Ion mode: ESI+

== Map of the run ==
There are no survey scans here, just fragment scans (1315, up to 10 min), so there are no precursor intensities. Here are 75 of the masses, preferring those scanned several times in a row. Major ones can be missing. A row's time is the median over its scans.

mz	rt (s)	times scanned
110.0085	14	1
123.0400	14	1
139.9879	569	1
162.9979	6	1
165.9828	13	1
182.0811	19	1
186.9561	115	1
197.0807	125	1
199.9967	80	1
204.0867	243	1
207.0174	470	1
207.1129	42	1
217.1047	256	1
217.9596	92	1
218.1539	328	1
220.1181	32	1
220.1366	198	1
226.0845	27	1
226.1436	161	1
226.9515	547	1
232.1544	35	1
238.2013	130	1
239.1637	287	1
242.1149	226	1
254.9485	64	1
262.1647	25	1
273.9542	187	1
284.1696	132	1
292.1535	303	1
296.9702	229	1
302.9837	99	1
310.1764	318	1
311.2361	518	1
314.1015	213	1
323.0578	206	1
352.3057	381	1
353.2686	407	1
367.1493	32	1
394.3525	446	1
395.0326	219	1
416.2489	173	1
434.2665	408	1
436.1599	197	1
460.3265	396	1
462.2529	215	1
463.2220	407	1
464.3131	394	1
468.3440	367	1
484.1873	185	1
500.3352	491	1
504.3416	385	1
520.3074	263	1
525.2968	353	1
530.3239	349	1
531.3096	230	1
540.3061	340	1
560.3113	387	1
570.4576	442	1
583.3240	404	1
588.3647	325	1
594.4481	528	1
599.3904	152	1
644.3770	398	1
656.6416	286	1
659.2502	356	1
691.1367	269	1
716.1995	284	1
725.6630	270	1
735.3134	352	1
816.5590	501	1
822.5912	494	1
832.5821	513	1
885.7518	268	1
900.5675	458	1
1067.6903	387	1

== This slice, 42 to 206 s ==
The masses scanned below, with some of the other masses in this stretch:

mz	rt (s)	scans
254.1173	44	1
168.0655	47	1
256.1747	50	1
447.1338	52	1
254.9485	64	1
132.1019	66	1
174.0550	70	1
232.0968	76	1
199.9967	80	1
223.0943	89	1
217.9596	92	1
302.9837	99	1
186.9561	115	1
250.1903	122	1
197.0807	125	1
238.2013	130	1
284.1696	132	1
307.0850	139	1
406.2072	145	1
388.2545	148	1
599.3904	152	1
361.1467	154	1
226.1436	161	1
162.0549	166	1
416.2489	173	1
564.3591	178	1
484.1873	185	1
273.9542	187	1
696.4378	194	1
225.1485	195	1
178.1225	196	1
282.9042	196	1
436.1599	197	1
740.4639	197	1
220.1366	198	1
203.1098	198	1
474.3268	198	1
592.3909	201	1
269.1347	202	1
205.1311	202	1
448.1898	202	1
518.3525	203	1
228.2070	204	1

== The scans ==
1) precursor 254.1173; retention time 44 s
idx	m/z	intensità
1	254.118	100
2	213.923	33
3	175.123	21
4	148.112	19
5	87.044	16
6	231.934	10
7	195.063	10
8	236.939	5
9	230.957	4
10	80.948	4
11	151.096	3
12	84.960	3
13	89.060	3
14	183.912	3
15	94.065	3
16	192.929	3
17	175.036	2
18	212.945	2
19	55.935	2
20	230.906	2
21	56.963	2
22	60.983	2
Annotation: By mass alone: 148.112 C10H14N+, 94.065 C6H8N+, 89.060 C4H9O2+, 87.044 C4H7O2+. No confident formula. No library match.

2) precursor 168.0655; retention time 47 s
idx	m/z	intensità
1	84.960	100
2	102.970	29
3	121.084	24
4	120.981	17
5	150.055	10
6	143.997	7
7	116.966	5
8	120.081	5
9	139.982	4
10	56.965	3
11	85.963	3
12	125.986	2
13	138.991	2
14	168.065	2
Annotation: Likely calcium adduct ion: CaC2H14N3O3+.

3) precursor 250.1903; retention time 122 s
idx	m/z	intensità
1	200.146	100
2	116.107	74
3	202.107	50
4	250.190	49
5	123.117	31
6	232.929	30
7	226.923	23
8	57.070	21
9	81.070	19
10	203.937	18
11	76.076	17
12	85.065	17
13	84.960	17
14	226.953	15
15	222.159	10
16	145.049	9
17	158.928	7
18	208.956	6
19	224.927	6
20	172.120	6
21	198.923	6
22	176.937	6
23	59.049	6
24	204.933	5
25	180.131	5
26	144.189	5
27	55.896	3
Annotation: By mass alone: 123.117 C9H15+, 116.107 C6H14NO+, 85.065 C5H9O+, 81.070 C6H9+, 76.076 C3H10NO+, 59.049 C3H7O+, 57.070 C4H9+. No confident formula. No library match.

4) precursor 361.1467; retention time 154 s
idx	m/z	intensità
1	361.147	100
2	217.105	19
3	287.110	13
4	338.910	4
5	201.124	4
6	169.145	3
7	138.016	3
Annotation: Tentative composition C14H26NaO9+. Another ion of the same compound would help confirm this.
Annotated peaks:
- 217.105 C8H18NaO5+
- 287.110 C11H20NaO7+
- 361.147 precursor

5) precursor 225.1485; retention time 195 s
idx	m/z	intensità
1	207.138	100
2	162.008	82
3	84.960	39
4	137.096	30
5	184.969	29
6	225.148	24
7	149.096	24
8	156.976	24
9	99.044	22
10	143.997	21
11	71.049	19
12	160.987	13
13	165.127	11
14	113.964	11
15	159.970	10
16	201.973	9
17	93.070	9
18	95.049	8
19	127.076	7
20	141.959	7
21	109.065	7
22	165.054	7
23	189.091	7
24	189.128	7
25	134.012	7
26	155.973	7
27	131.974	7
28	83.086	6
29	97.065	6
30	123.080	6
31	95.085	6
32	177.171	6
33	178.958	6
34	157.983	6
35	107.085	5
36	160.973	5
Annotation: Composition C13H21O3+; not identified further. A better scan would help confirm this.

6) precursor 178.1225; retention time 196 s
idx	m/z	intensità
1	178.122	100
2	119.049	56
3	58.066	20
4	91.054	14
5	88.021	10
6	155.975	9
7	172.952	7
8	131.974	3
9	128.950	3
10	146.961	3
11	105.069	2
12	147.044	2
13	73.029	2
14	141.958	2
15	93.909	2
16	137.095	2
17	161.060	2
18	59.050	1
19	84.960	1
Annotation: Composition C11H16NO+; not identified further. A better scan would help confirm this.
Annotated peaks:
- 58.066 C3H8N+
- 91.054 C7H7+
- 105.069 C8H9+
- 119.049 C8H7O+
- 178.122 precursor

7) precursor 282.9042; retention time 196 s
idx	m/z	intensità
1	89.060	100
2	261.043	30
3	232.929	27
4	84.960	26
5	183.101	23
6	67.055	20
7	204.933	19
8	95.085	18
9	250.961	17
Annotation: By mass alone: 67.055 C5H7+. No confident formula. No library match.

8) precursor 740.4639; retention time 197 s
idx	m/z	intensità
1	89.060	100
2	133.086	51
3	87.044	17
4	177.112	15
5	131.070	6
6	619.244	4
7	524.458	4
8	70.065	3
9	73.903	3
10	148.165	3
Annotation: [M+NH4]+ of C32H66O17, probably HO-PEG16-OH, OCCOCCOCCOCCOCCOCCOCCOCCOCCOCCOCCOCCOCCOCCOCCOCCO.
Chance of each structure for C32H66O17 [M+NH4]+:
- HO-PEG16-OH, OCCOCCOCCOCCOCCOCCOCCOCCOCCOCCOCCOCCOCCOCCOCCOCCO: 0.83
- something else: 0.17
Annotated peaks:
- 87.044 C4H7O2+
- 89.060 C4H9O2+ (piece *CCOCCO)
- 131.070 C6H11O3+
- 133.086 C6H13O3+ (piece *CCOCCOCCO)
- 177.112 C8H17O4+ (piece *CCOCCOCCOCCO)

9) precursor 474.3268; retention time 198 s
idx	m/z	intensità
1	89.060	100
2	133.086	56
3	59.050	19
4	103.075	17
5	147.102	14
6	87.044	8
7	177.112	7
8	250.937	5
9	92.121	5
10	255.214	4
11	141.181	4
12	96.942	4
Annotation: C21H48NO10+; most likely C21H44O10 as [M+NH4]+. No structure assigned.
Chance of each structure for C21H44O10 [M+NH4]+:
- CCOCCOCCOCCOCCOCCOCCOCCOCCOCCOC: 0.12
- something else: 0.88
Annotated peaks:
- 59.050 C3H7O+
- 87.044 C4H7O2+
- 89.060 C4H9O2+
- 103.075 C5H11O2+
- 133.086 C6H13O3+
- 147.102 C7H15O3+
- 177.112 C8H17O4+

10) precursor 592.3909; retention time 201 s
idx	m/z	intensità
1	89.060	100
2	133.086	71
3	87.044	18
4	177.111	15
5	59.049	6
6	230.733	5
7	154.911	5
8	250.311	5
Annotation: C26H58NO13+; most likely C26H54O13 as [M+NH4]+. No structure assigned. Likely class: Organooxygen compounds.
Chance of each structure for C26H54O13 [M+NH4]+:
- CCOCCOCCOCCOCCOCCOCCOCCOCCOCCOCCOCCOCCO: 0.16
- OCCOCCOCCOCCOCCOCCCCOCCOCCOCCOCCOCCOCCO: 0.09
- something else: 0.75
Annotated peaks:
- 59.049 C3H7O+
- 87.044 C4H7O2+
- 89.060 C4H9O2+
- 133.086 C6H13O3+

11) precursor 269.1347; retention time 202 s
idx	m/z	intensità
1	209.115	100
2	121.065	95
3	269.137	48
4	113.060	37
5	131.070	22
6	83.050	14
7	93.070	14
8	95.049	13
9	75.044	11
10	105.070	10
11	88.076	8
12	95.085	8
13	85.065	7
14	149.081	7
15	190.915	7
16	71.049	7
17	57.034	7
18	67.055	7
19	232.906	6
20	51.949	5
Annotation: By mass alone: 131.070 C6H11O3+, 113.060 C6H9O2+, 105.070 C8H9+, 95.085 C7H11+, 93.070 C7H9+, 88.076 C4H10NO+, 85.065 C5H9O+, 83.050 C5H7O+, 75.044 C3H7O2+, 71.049 C4H7O+, 67.055 C5H7+. No confident formula. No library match.

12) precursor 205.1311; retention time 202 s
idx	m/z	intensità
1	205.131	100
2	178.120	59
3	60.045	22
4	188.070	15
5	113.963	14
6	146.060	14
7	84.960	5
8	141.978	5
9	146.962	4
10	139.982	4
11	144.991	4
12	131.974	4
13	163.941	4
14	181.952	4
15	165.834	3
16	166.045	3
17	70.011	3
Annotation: Composition C10H18N2NaO+; not identified further. A better scan would help confirm this.
Annotated peaks:
- 60.045 C2H6NO+
- 178.120 C9H17NNaO+
- 205.131 precursor

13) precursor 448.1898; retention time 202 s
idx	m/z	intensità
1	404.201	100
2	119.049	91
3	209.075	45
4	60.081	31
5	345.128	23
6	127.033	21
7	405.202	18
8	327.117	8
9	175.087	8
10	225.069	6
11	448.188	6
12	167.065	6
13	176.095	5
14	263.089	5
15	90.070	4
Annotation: Losses from the precursor: CO2 to 404.201. Tentative formulas, best first: C22H30N3O5S+, score 0.75. The first would be C22H29N3O5S as [M+H]+. Assuming C22H30N3O5S+: fragment formulas: 404.201 C21H30N3O3S+, 345.128 C18H21N2O3S+, 327.117 C18H19N2O2S+, 209.075 C10H13N2OS+, 175.087 C10H11N2O+, 167.065 C8H11N2S+, 127.033 C5H7N2S+, 119.049 C8H7O+, 60.081 C3H10N+. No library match.

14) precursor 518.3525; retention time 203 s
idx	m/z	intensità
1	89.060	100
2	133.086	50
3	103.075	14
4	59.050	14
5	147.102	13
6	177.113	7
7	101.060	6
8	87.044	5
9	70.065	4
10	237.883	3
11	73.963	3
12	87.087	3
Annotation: C23H52NO11+; most likely C23H48O11 as [M+NH4]+. No structure assigned. Likely class: Organooxygen compounds.
Annotated peaks:
- 59.050 C3H7O+
- 87.044 C4H7O2+
- 89.060 C4H9O2+
- 101.060 C5H9O2+
- 103.075 C5H11O2+
- 133.086 C6H13O3+
- 147.102 C7H15O3+
- 177.113 C8H17O4+

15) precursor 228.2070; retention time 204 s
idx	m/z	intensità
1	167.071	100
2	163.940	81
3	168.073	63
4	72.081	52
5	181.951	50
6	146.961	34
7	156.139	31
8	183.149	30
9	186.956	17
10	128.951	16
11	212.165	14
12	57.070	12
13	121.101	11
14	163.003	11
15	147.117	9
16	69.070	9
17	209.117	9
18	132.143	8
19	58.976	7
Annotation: Tentative composition C12H26N3O+. A better scan would help confirm this.

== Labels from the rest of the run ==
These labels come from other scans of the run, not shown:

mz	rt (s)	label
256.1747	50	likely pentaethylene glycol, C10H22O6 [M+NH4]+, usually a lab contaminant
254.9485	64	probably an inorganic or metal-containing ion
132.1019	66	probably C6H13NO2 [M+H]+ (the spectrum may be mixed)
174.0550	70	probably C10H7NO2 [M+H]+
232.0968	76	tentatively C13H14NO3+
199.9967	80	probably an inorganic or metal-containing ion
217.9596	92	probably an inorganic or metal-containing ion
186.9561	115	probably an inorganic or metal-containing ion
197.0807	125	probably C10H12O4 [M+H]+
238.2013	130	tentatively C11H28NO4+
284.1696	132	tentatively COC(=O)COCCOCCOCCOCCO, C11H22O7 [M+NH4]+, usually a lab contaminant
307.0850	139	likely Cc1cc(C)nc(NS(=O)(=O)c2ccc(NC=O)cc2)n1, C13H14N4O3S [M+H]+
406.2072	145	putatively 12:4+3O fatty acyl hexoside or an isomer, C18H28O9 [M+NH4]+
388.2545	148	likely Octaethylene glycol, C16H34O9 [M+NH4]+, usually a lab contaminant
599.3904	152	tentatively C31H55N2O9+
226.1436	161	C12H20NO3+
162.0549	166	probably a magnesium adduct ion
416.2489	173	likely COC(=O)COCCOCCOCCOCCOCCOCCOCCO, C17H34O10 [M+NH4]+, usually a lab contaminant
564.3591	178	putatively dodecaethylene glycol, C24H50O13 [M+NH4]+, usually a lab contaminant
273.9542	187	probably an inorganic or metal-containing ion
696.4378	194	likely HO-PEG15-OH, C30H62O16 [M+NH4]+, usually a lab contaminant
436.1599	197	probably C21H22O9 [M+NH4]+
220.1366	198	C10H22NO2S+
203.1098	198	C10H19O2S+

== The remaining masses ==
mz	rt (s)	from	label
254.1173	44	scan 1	unknown
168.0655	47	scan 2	probably a calcium adduct ion
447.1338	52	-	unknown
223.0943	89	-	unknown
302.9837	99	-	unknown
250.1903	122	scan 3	unknown
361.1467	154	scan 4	tentatively C14H26NaO9+
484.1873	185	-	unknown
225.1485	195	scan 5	probably C13H21O3+
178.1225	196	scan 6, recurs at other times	probably C11H16NO+ (perhaps background, or a peak's tail)
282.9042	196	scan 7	unknown
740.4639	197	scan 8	likely HO-PEG16-OH, C32H66O17 [M+NH4]+, usually a lab contaminant
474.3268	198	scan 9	probably C21H44O10 [M+NH4]+, in a PEG-type series, so probably a contaminant
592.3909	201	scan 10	probably C26H54O13 [M+NH4]+
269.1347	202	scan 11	unknown
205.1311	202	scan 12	probably C10H18N2NaO+
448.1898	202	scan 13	unknown
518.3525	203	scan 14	probably C23H48O11 [M+NH4]+, in a PEG-type series, so probably a contaminant
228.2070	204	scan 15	tentatively C12H26N3O+